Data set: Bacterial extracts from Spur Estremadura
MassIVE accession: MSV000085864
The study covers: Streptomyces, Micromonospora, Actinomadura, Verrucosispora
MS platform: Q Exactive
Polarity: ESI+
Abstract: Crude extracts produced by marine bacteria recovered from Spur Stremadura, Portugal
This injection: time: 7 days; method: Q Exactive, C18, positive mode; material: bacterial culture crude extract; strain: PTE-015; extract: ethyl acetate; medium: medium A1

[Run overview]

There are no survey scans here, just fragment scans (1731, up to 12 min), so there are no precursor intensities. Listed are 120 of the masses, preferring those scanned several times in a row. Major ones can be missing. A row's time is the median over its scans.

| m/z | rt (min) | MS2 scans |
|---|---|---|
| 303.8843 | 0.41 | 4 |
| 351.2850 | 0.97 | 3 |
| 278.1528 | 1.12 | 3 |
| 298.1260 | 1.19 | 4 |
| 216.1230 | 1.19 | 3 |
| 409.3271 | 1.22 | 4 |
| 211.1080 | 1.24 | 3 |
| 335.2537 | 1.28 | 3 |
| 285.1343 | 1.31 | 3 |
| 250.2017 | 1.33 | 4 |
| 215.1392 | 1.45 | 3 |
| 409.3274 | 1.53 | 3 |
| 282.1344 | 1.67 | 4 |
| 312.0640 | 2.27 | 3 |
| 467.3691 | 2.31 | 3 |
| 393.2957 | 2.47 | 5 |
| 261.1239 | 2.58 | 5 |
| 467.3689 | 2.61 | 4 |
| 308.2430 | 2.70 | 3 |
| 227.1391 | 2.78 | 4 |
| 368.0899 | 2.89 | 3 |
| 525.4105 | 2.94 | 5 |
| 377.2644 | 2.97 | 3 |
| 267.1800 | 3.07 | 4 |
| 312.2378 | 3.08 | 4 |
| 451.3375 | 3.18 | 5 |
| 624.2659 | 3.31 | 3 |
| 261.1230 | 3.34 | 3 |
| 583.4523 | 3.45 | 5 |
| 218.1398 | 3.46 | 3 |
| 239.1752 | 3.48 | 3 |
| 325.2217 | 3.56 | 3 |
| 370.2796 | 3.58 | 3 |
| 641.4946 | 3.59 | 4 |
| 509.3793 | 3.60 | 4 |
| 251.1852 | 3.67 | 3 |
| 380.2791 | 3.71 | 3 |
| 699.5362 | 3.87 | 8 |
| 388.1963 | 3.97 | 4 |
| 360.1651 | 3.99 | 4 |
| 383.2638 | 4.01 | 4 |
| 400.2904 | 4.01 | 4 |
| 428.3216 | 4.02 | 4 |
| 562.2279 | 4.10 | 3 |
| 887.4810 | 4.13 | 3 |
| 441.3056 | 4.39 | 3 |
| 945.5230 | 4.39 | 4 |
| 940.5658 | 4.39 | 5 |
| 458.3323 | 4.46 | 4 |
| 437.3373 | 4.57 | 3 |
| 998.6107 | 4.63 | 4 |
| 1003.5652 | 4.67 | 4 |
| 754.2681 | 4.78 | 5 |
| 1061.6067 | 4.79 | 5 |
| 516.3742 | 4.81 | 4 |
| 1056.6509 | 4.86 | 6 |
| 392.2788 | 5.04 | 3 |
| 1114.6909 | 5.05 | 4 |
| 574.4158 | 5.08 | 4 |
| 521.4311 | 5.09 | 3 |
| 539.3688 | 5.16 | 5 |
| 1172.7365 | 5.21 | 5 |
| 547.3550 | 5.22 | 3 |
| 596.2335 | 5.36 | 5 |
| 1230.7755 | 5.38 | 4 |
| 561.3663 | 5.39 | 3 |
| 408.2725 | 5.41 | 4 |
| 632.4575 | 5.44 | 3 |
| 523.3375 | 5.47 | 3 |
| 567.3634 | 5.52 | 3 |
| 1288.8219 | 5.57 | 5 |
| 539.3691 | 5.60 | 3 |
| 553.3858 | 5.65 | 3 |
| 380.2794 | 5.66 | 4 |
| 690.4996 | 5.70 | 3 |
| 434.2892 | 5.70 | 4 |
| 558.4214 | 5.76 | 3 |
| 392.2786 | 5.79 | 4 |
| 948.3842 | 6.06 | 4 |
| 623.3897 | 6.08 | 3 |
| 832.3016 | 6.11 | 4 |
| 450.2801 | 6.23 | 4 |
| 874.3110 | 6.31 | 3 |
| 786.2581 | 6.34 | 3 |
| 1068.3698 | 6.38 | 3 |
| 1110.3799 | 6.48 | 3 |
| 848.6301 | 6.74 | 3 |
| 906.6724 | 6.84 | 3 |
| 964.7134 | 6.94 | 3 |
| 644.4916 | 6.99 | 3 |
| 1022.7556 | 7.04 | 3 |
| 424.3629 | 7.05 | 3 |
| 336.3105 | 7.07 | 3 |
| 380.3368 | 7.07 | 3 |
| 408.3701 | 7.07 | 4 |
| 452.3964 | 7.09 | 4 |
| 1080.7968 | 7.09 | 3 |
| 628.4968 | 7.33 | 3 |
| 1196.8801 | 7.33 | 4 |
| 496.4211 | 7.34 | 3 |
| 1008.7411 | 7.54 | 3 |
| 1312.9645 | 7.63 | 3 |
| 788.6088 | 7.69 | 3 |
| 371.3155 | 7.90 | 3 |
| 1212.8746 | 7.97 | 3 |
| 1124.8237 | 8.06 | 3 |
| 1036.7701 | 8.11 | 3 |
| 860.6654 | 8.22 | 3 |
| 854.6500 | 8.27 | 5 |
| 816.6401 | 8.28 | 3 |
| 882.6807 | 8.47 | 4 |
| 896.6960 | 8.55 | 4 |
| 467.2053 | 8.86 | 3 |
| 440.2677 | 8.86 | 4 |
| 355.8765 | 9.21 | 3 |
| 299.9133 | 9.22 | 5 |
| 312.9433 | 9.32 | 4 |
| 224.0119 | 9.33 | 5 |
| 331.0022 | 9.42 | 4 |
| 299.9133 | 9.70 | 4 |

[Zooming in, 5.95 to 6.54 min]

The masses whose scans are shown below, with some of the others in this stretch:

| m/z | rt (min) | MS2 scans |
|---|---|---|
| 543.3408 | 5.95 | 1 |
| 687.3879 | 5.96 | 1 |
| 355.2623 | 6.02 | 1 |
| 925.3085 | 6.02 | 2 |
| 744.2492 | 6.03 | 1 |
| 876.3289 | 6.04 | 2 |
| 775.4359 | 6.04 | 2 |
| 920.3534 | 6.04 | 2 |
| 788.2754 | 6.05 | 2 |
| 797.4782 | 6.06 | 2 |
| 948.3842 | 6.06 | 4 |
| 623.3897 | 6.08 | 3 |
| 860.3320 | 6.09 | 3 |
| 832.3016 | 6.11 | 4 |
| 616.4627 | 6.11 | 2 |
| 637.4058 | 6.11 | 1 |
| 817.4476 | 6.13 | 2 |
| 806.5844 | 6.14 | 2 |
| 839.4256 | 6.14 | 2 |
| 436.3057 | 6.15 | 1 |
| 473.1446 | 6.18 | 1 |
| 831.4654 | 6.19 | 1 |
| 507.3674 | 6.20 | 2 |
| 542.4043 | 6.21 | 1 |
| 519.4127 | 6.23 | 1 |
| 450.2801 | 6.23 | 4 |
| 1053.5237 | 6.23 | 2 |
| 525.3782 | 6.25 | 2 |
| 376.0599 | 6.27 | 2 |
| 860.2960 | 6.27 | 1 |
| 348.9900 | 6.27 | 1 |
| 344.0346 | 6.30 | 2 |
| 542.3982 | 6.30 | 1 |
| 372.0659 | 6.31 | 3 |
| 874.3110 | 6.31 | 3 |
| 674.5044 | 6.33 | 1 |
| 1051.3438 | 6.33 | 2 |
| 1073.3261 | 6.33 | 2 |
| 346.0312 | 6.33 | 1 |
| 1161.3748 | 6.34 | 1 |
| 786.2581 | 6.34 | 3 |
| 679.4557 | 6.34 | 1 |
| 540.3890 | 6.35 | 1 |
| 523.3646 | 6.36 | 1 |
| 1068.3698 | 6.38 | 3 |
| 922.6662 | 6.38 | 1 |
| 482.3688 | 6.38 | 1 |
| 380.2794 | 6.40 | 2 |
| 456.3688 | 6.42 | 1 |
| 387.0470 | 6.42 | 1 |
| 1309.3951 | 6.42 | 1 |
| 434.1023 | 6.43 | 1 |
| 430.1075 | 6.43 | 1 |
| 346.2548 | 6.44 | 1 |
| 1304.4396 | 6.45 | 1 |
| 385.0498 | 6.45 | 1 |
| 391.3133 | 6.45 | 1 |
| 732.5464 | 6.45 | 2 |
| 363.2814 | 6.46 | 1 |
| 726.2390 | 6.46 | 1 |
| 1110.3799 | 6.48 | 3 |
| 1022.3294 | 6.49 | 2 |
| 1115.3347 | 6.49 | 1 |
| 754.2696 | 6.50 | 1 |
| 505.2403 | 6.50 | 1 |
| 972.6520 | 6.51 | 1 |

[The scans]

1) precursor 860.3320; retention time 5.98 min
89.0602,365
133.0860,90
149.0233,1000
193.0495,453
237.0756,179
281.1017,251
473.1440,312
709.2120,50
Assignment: Ion formula probably C42H54NO18+.
Peak formulas, by exact mass:
- m/z 89.0602 C4H9O2+
- m/z 133.0860 C6H13O3+
- m/z 149.0233 C8H5O3+
- m/z 193.0495 C10H9O4+
- m/z 237.0756 C12H13O5+
- m/z 281.1017 C14H17O6+
- m/z 473.1440 C24H25O10+

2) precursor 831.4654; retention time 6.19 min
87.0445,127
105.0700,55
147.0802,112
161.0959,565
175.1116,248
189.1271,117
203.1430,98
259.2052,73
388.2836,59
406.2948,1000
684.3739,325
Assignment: Small ions: 105.0700 C8H9+, 87.0445 C4H7O2+. No formula scored well. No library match.

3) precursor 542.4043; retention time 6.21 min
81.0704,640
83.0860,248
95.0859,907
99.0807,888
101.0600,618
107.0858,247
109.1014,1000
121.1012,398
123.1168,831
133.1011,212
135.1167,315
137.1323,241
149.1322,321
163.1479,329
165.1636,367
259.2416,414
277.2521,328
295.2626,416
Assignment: Ranked ion formulas (unconfirmed): C30H56NO7+ 0.58. Under C30H56NO7+: fragment formulas: 295.2626 C19H35O2+, 277.2521 C19H33O+, 259.2416 C19H31+, 165.1636 C12H21+, 163.1479 C12H19+, 149.1322 C11H17+, 137.1323 C10H17+, 135.1167 C10H15+, 133.1011 C10H13+, 123.1168 C9H15+, 121.1012 C9H13+, 109.1014 C8H13+, 107.0858 C8H11+, 101.0600 C5H9O2+, 99.0807 C6H11O+, 95.0859 C7H11+, 83.0860 C6H11+, 81.0704 C6H9+. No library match.

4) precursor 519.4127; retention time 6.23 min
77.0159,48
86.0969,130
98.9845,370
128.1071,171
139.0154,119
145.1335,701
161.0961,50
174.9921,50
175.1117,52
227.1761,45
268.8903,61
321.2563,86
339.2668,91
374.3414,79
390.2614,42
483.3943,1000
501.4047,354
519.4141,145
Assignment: Ion C31H55N2O4+, likely [M+H]+ of C31H54N2O4; structure open. Class: Steroids and steroid derivatives.
Chance of each structure for C31H54N2O4 [M+H]+:
- CC(=O)NCCCCCNC(=O)CCC(C)C1CCC2C3CCC4CC(O)CCC4(C)C3CC(O)C12C (in silico): 0.20
- CC(=O)NCCCCCNC(=O)CCC(C)C1CCC2C3CC(O)C4CC(O)CCC4(C)C3CCC12C (in silico): 0.04
- something else: 0.76
Peak formulas, by exact mass:
- m/z 86.0969 C5H12N+
- m/z 128.1071 C7H14NO+
- m/z 145.1335 C7H17N2O+
- m/z 161.0961 C11H13O+
- m/z 175.1117 C12H15O+
- m/z 227.1761 C12H23N2O2+
- m/z 374.3414 C25H44NO+
- m/z 483.3943 C31H51N2O2+
- m/z 501.4047 C31H53N2O3+
- m/z 519.4141 C31H55N2O4+ precursor

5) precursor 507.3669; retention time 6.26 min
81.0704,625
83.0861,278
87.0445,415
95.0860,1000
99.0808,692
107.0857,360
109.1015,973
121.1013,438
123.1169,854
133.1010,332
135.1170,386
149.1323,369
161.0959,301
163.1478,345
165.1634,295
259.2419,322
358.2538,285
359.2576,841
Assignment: Ion formula probably C30H51O6+. This scan alone may not settle the call.
Peak formulas, by exact mass:
- m/z 81.0704 C6H9+
- m/z 83.0861 C6H11+
- m/z 87.0445 C4H7O2+
- m/z 95.0860 C7H11+
- m/z 99.0808 C6H11O+
- m/z 107.0857 C8H11+
- m/z 109.1015 C8H13+
- m/z 121.1013 C9H13+
- m/z 123.1169 C9H15+
- m/z 133.1010 C10H13+
- m/z 135.1170 C10H15+
- m/z 149.1323 C11H17+
- m/z 161.0959 C11H13O+
- m/z 163.1478 C12H19+
- m/z 165.1634 C12H21+
- m/z 259.2419 C19H31+
- m/z 359.2576 C23H35O3+

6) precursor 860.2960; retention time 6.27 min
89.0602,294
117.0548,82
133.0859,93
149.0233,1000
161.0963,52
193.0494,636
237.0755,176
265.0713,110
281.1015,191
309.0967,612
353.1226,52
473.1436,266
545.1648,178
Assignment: Small ions: 117.0548 C5H9O3+, 89.0602 C4H9O2+. Commonly read as 89.0602 (polyethylene glycol unit), though other structures fit. No formula scored well. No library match.

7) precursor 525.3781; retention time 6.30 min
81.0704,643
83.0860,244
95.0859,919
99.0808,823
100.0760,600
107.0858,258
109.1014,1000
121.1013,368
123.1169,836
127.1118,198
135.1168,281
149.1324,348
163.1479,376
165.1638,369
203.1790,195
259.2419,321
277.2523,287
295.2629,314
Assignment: Small ions: 165.1638 C12H21+, 163.1479 C12H19+, 149.1324 C11H17+, 135.1168 C10H15+, 123.1169 C9H15+, 121.1013 C9H13+, 109.1014 C8H13+, 107.0858 C8H11+, 100.0760 C5H10NO+, 99.0808 C6H11O+, 95.0859 C7H11+, 83.0860 C6H11+, 81.0704 C6H9+. No formula scored well. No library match.

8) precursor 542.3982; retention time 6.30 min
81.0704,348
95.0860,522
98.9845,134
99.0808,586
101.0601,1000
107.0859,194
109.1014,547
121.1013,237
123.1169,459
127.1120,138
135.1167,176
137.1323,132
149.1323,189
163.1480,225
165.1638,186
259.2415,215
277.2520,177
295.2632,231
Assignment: Small ions: 165.1638 C12H21+, 163.1480 C12H19+, 149.1323 C11H17+, 137.1323 C10H17+, 135.1167 C10H15+, 123.1169 C9H15+, 121.1013 C9H13+, 109.1014 C8H13+, 107.0859 C8H11+, 101.0601 C5H9O2+, 99.0808 C6H11O+, 95.0860 C7H11+, 81.0704 C6H9+. Ranked ion formulas (unconfirmed): C37H52NO2+ 0.25. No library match.

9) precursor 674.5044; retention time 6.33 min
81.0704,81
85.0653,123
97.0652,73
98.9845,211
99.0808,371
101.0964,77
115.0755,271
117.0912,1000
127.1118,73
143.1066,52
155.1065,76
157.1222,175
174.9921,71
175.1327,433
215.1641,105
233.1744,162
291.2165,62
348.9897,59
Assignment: [M+NH4]+ of C33H68O12; best candidate, uncertain: PPG (11), CC(O)COC(C)COC(C)COC(C)COC(C)COC(C)COC(C)COC(C)COC(C)COC(C)COC(C)CO.
Chance of each structure for C33H68O12 [M+NH4]+:
- PPG (11), CC(O)COC(C)COC(C)COC(C)COC(C)COC(C)COC(C)COC(C)COC(C)COC(C)COC(C)CO: 0.68
- something else: 0.32
Peak formulas, by exact mass:
- m/z 81.0704 C6H9+
- m/z 85.0653 C5H9O+
- m/z 97.0652 C6H9O+
- m/z 99.0808 C6H11O+
- m/z 101.0964 C6H13O+
- m/z 115.0755 C6H11O2+
- m/z 117.0912 C6H13O2+
- m/z 127.1118 C8H15O+
- m/z 143.1066 C8H15O2+
- m/z 155.1065 C9H15O2+
- m/z 157.1222 C9H17O2+
- m/z 175.1327 C9H19O3+
- m/z 215.1641 C12H23O3+
- m/z 233.1744 C12H25O4+
- m/z 291.2165 C15H31O5+

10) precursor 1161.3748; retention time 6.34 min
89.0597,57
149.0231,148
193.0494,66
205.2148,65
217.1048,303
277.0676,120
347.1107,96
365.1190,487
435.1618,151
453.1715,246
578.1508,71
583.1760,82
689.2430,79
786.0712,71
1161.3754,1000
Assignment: Ion C56H66NaO25+, likely [M+Na]+ of C56H66O25; structure open. Another ion of the same compound would help confirm this.
Peak formulas, by exact mass:
- m/z 89.0597 C4H9O2+
- m/z 149.0231 C8H5O3+
- m/z 193.0494 C10H9O4+
- m/z 217.1048 C8H18NaO5+
- m/z 277.0676 C12H14NaO6+
- m/z 1161.3754 C56H66NaO25+ precursor

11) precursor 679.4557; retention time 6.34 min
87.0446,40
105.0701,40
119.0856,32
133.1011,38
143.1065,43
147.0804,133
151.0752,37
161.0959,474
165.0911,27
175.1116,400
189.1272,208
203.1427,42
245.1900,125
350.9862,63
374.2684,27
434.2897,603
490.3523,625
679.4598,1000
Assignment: Elutes with scan 9, and the two masses fit one molecule, C33H68O12, as [M+NH4]+ there and [M+Na]+ here. So this ion is probably C33H68NaO12+.
Peak formulas, by exact mass:
- m/z 87.0446 C4H7O2+
- m/z 105.0701 C8H9+
- m/z 119.0856 C9H11+
- m/z 133.1011 C10H13+
- m/z 143.1065 C8H15O2+
- m/z 147.0804 C10H11O+
- m/z 151.0752 C9H11O2+
- m/z 161.0959 C11H13O+
- m/z 165.0911 C10H13O2+
- m/z 175.1116 C12H15O+
- m/z 189.1272 C13H17O+
- m/z 203.1427 C14H19O+
- m/z 245.1900 C17H25O+
- m/z 679.4598 C33H68NaO12+ precursor

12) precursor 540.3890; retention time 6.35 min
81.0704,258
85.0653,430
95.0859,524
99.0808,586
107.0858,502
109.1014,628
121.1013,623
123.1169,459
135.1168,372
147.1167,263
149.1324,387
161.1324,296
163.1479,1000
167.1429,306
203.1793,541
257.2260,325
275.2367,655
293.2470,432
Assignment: Ion formula probably C30H54NO7+.
Peak formulas, by exact mass:
- m/z 81.0704 C6H9+
- m/z 85.0653 C5H9O+
- m/z 95.0859 C7H11+
- m/z 99.0808 C6H11O+
- m/z 107.0858 C8H11+
- m/z 109.1014 C8H13+
- m/z 121.1013 C9H13+
- m/z 123.1169 C9H15+
- m/z 135.1168 C10H15+
- m/z 147.1167 C11H15+
- m/z 149.1324 C11H17+
- m/z 161.1324 C12H17+
- m/z 163.1479 C12H19+
- m/z 167.1429 C11H19O+
- m/z 203.1793 C15H23+
- m/z 257.2260 C19H29+
- m/z 275.2367 C19H31O+
- m/z 293.2470 C19H33O2+

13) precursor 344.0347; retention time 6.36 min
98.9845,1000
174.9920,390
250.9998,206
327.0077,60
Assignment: Ion C9H22Cl3NO4P+, likely [M+NH4]+ of C9H18Cl3O4P; structure open.

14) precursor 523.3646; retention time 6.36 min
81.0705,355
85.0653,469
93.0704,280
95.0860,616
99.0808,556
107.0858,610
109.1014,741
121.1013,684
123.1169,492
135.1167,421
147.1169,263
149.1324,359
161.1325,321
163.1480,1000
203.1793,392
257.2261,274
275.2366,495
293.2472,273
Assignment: Ion formula probably C30H51O7+. Another ion of the same compound would help confirm this.
Peak formulas, by exact mass:
- m/z 81.0705 C6H9+
- m/z 85.0653 C5H9O+
- m/z 93.0704 C7H9+
- m/z 95.0860 C7H11+
- m/z 99.0808 C6H11O+
- m/z 107.0858 C8H11+
- m/z 109.1014 C8H13+
- m/z 121.1013 C9H13+
- m/z 123.1169 C9H15+
- m/z 135.1167 C10H15+
- m/z 147.1169 C11H15+
- m/z 149.1324 C11H17+
- m/z 161.1325 C12H17+
- m/z 163.1480 C12H19+
- m/z 203.1793 C15H23+
- m/z 257.2261 C19H29+
- m/z 275.2366 C19H31O+
- m/z 293.2472 C19H33O2+

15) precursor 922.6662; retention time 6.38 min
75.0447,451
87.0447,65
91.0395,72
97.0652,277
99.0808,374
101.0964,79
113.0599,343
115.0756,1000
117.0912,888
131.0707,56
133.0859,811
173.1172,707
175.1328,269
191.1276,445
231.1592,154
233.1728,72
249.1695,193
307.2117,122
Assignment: Ion formula probably C45H96NO17+.
Peak formulas, by exact mass:
- m/z 75.0447 C3H7O2+
- m/z 87.0447 C4H7O2+
- m/z 91.0395 C3H7O3+
- m/z 97.0652 C6H9O+
- m/z 99.0808 C6H11O+
- m/z 101.0964 C6H13O+
- m/z 113.0599 C6H9O2+
- m/z 115.0756 C6H11O2+
- m/z 117.0912 C6H13O2+
- m/z 131.0707 C6H11O3+
- m/z 133.0859 C6H13O3+
- m/z 173.1172 C9H17O3+
- m/z 175.1328 C9H19O3+
- m/z 191.1276 C9H19O4+
- m/z 231.1592 C12H23O4+
- m/z 249.1695 C12H25O5+
- m/z 307.2117 C15H31O6+

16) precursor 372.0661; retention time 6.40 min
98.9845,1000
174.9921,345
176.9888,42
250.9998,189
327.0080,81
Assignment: Ranked ion formulas (unconfirmed): C9H20NNaO11P+ 0.24. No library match.

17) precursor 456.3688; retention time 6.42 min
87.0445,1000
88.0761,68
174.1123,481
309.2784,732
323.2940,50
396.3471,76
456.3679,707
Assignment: Ion C26H50NO5+, likely [M+H]+ of C26H49NO5; structure open.
Chance of each structure for C26H49NO5 [M+H]+:
- CCCCCCCCC=CCCCCCCCC(=O)OCCN(CCO)CCOC(C)=O (in silico): 0.22
- something else: 0.78
Peak formulas, by exact mass:
- m/z 87.0445 C4H7O2+
- m/z 88.0761 C4H10NO+
- m/z 174.1123 C8H16NO3+
- m/z 309.2784 C20H37O2+
- m/z 323.2940 C21H39O2+
- m/z 396.3471 C24H46NO3+
- m/z 456.3679 C26H50NO5+ precursor

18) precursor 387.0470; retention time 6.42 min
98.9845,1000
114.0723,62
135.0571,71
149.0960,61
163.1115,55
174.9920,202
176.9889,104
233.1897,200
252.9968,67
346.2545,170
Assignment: Ion formula probably C12H25Cl3O5P+. The selected precursor is its M+2 isotope peak.

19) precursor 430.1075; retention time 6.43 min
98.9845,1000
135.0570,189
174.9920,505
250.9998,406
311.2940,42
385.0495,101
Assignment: Mass differences fit C2H7N to 385.0495. Ranked ion formulas (unconfirmed): C12H26NNaO12P+ 0.09. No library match.

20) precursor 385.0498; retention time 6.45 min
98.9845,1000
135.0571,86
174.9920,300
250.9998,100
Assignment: Ion C12H25Cl3O5P+, likely [M+H]+ of C12H24Cl3O5P; structure open.

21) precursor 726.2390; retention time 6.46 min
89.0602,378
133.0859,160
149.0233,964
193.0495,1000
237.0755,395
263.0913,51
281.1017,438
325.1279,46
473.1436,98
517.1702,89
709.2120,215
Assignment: Ion C36H40NO15+, likely [M+NH4]+ of C36H36O15; structure open. Class: Carboxylic acids and derivatives.
Chance of each structure for C36H36O15 [M+NH4]+:
- O=C1OCCOCCOC(=O)c2ccccc2C(=O)OCCOCCOC(=O)c2ccccc2C(=O)OCCOCCOC(=O)c2ccccc21 (in silico): 0.09
- O=C1OCCOCCOCCOC(=O)c2ccccc2C(=O)OCCOC(=O)c2ccccc2C(=O)OCCOCCOC(=O)c2ccccc21 (in silico): 0.04
- something else: 0.87
Peak formulas, by exact mass:
- m/z 89.0602 C4H9O2+
- m/z 133.0859 C6H13O3+
- m/z 149.0233 C8H5O3+
- m/z 193.0495 C10H9O4+
- m/z 237.0755 C12H13O5+
- m/z 263.0913 C14H15O5+
- m/z 281.1017 C14H17O6+
- m/z 325.1279 C16H21O7+
- m/z 473.1436 C24H25O10+
- m/z 517.1702 C26H29O11+
- m/z 709.2120 C36H37O15+

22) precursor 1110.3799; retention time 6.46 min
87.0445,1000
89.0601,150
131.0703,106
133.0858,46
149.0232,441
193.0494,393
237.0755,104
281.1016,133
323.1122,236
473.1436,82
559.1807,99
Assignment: Ion formula probably C54H64NO24+.
Chance of each structure for C54H60O24 [M+NH4]+:
- CC(=O)OCCOCCOC(=O)c1ccccc1C(=O)OCCOCCOC(=O)c1ccccc1C(=O)OCCOCCOC(=O)c1ccccc1C(=O)OCCOCCOC(=O)c1ccccc1C(=O)OCCOCCO (in silico): 0.16
- something else: 0.84
Peak formulas, by exact mass:
- m/z 87.0445 C4H7O2+
- m/z 89.0601 C4H9O2+
- m/z 131.0703 C6H11O3+
- m/z 133.0858 C6H13O3+
- m/z 149.0232 C8H5O3+
- m/z 193.0494 C10H9O4+
- m/z 237.0755 C12H13O5+
- m/z 281.1016 C14H17O6+
- m/z 323.1122 C16H19O7+
- m/z 473.1436 C24H25O10+

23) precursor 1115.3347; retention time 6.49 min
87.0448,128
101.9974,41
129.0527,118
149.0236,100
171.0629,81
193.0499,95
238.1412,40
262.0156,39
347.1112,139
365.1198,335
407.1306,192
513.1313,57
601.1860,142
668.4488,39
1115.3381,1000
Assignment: Ion C54H60NaO24+, likely [M+Na]+ of C54H60O24; structure open.
Chance of each structure for C54H60O24 [M+Na]+:
- CC(=O)OCCOCCOC(=O)c1ccccc1C(=O)OCCOCCOC(=O)c1ccccc1C(=O)OCCOCCOC(=O)c1ccccc1C(=O)OCCOCCOC(=O)c1ccccc1C(=O)OCCOCCO (in silico): 0.16
- something else: 0.84
Peak formulas, by exact mass:
- m/z 87.0448 C4H7O2+
- m/z 129.0527 C4H10NaO3+
- m/z 149.0236 C8H5O3+
- m/z 171.0629 C6H12NaO4+
- m/z 193.0499 C10H9O4+
- m/z 1115.3381 C54H60NaO24+ precursor

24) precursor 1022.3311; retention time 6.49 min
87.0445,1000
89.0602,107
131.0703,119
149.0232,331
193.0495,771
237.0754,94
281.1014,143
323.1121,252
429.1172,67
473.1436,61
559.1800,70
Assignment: Ion formula probably C50H56NO22+.
Chance of each structure for C50H52O22 [M+NH4]+:
- CC(=O)OCCOCCOC(=O)c1ccccc1C(=O)OCCOCCOC(=O)c1ccccc1C(=O)OCCOCCOC(=O)c1ccccc1C(=O)OCCOCCOC(=O)c1ccccc1C(=O)O (in silico): 0.19
- something else: 0.81
Peak formulas, by exact mass:
- m/z 87.0445 C4H7O2+
- m/z 89.0602 C4H9O2+
- m/z 131.0703 C6H11O3+
- m/z 149.0232 C8H5O3+
- m/z 193.0495 C10H9O4+
- m/z 237.0754 C12H13O5+
- m/z 281.1014 C14H17O6+
- m/z 323.1121 C16H19O7+
- m/z 429.1172 C22H21O9+
- m/z 473.1436 C24H25O10+

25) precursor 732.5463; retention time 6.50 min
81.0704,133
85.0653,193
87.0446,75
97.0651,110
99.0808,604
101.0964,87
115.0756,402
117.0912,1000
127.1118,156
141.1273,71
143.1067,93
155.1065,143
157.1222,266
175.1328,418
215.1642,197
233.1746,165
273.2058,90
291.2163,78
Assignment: [M+NH4]+ of C36H74O13; best candidate, uncertain: PPG (12), CC(O)COC(C)COC(C)COC(C)COC(C)COC(C)COC(C)COC(C)COC(C)COC(C)COC(C)COC(C)CO.
Chance of each structure for C36H74O13 [M+NH4]+:
- PPG (12), CC(O)COC(C)COC(C)COC(C)COC(C)COC(C)COC(C)COC(C)COC(C)COC(C)COC(C)COC(C)CO: 0.53
- something else: 0.47
Peak formulas, by exact mass:
- m/z 81.0704 C6H9+
- m/z 85.0653 C5H9O+
- m/z 87.0446 C4H7O2+
- m/z 97.0651 C6H9O+
- m/z 99.0808 C6H11O+
- m/z 101.0964 C6H13O+
- m/z 115.0756 C6H11O2+
- m/z 117.0912 C6H13O2+
- m/z 127.1118 C8H15O+
- m/z 141.1273 C9H17O+
- m/z 143.1067 C8H15O2+
- m/z 155.1065 C9H15O2+
- m/z 157.1222 C9H17O2+
- m/z 175.1328 C9H19O3+
- m/z 215.1642 C12H23O3+
- m/z 233.1746 C12H25O4+
- m/z 273.2058 C15H29O4+
- m/z 291.2163 C15H31O5+

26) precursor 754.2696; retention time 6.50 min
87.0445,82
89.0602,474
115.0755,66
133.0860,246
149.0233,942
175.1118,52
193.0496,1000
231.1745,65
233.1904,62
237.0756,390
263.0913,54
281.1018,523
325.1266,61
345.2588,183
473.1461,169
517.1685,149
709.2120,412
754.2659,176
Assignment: Mass differences fit C2H7N to 709.2120. Small ions: 89.0602 C4H9O2+, 87.0445 C4H7O2+. Commonly read as 89.0602 (polyethylene glycol unit), though other structures fit. Ranked ion formulas (unconfirmed): C38H44NO15+ 0.11. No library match.

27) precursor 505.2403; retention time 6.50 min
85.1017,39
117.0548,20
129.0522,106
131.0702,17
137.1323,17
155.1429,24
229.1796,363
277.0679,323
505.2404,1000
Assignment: Ion C25H38NaO9+, likely [M+Na]+ of C25H38O9; structure open.
Chance of each structure for C25H38O9 [M+Na]+:
- CCCCCCCCCC(=O)OCC(O)COC(=O)c1ccccc1C(=O)OCCOCCO (in silico): 0.15
- something else: 0.85
Peak formulas, by exact mass:
- m/z 85.1017 C6H13+
- m/z 117.0548 C5H9O3+
- m/z 129.0522 C4H10NaO3+
- m/z 131.0702 C6H11O3+
- m/z 137.1323 C10H17+
- m/z 155.1429 C10H19O+
- m/z 229.1796 C13H25O3+
- m/z 277.0679 C12H14NaO6+
- m/z 505.2404 C25H38NaO9+ precursor

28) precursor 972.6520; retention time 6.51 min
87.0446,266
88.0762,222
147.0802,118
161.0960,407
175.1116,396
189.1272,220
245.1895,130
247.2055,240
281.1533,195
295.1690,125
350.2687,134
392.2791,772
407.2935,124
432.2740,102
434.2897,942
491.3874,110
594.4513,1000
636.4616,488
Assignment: Small ions: 88.0762 C4H10NO+, 87.0446 C4H7O2+. No formula scored well. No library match.

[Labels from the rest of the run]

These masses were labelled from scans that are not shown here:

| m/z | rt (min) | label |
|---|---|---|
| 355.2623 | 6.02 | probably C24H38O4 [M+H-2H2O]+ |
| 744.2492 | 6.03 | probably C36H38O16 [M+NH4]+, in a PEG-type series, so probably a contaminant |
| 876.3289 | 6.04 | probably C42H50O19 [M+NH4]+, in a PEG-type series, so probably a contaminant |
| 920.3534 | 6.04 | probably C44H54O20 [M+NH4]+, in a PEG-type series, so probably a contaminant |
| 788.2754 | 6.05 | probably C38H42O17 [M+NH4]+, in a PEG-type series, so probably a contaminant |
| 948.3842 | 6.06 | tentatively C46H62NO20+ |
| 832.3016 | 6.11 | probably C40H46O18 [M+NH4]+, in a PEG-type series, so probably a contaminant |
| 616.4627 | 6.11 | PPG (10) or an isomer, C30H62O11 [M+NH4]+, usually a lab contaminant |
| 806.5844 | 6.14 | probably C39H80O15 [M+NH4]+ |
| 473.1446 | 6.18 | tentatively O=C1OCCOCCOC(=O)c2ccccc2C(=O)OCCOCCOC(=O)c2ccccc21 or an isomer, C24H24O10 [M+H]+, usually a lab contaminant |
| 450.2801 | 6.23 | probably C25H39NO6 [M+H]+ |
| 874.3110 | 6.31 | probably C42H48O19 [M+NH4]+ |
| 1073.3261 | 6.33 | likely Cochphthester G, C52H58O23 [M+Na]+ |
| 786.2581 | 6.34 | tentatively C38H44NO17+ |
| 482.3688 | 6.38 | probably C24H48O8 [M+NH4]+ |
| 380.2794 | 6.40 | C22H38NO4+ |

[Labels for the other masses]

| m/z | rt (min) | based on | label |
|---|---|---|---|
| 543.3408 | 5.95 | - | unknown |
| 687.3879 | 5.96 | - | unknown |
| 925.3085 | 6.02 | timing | probably [M+Na]+ of the molecule that gives 920.3534 (C44H54O20), in a PEG-type series, so probably a contaminant |
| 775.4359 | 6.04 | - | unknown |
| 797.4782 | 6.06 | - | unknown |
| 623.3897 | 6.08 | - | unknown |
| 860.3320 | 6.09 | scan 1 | tentatively C42H54NO18+ |
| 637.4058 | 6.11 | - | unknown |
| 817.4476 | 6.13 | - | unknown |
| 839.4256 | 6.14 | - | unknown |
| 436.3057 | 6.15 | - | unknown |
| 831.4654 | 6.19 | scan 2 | unknown |
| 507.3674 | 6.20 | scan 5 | tentatively C30H51O6+ |
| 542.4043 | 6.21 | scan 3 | unknown |
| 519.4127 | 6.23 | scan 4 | probably C31H54N2O4 [M+H]+ |
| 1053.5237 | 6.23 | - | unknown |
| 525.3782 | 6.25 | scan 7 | unknown |
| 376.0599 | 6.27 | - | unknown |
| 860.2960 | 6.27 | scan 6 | unknown |
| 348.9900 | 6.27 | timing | probably [M+Na]+ of the molecule that gives 344.0346 (C9H18Cl3O4P) |
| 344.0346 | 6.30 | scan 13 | probably C9H18Cl3O4P [M+NH4]+ |
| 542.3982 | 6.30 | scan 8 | unknown |
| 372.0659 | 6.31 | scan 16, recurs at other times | unknown (perhaps background, or a peak's tail) |
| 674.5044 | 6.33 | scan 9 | tentatively PPG (11), C33H68O12 [M+NH4]+, usually a lab contaminant |
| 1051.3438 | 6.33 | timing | probably [M+H]+ of the molecule that gives 1073.3261 (likely Cochphthester G) |
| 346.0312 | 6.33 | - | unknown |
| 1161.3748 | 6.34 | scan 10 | probably C56H66O25 [M+Na]+ |
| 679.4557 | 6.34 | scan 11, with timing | probably [M+Na]+ of the molecule that gives 674.5044 (tentatively PPG (11)), usually a lab contaminant |
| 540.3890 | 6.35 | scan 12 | tentatively C30H54NO7+ |
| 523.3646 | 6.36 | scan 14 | tentatively C30H51O7+ |
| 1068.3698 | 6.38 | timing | probably [M+NH4]+ of the molecule that gives 1073.3261 (likely Cochphthester G) |
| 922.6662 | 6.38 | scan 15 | tentatively C45H96NO17+ |
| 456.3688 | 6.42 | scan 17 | probably C26H49NO5 [M+H]+ |
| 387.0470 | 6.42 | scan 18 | perhaps an isotope peak of C12H25Cl3O5P+ |
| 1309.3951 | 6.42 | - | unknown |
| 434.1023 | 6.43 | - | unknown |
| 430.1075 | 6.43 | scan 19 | unknown |
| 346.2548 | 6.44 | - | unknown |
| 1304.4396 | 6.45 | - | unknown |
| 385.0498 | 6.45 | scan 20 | probably C12H24Cl3O5P [M+H]+ |
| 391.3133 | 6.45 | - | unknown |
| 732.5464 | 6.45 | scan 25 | tentatively PPG (12), C36H74O13 [M+NH4]+, usually a lab contaminant |
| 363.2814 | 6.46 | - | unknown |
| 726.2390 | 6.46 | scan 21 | probably C36H36O15 [M+NH4]+ |
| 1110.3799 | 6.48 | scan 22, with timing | probably [M+NH4]+ of the molecule that gives 1115.3347 (C54H60O24) |
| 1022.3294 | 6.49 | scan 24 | tentatively C50H56NO22+ |
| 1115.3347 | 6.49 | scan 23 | probably C54H60O24 [M+Na]+ |
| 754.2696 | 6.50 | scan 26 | unknown |
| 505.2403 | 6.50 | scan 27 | probably C25H38O9 [M+Na]+ |
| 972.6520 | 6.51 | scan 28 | unknown |

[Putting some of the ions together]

- At 6.04 min, 2 masses probably come from one molecule, C44H54O20, in a PEG-type series, so probably a contaminant: 920.3534 [M+NH4]+ and 925.3085 [M+Na]+.
- At 6.30 min, 2 masses probably come from one molecule, C9H18Cl3O4P: 344.0346 [M+NH4]+ and 348.9900 [M+Na]+.
- At 6.33 min, 2 masses probably come from one molecule, tentatively PPG (11) (C33H68O12), usually a lab contaminant: 674.5044 [M+NH4]+ and 679.4557 [M+Na]+.
- At 6.33 min, 3 masses probably come from one molecule, likely Cochphthester G (C52H58O23): 1073.3261 [M+Na]+, 1051.3438 [M+H]+ and 1068.3698 [M+NH4]+.
- At 6.49 min, 2 masses probably come from one molecule, C54H60O24: 1115.3347 [M+Na]+ and 1110.3799 [M+NH4]+.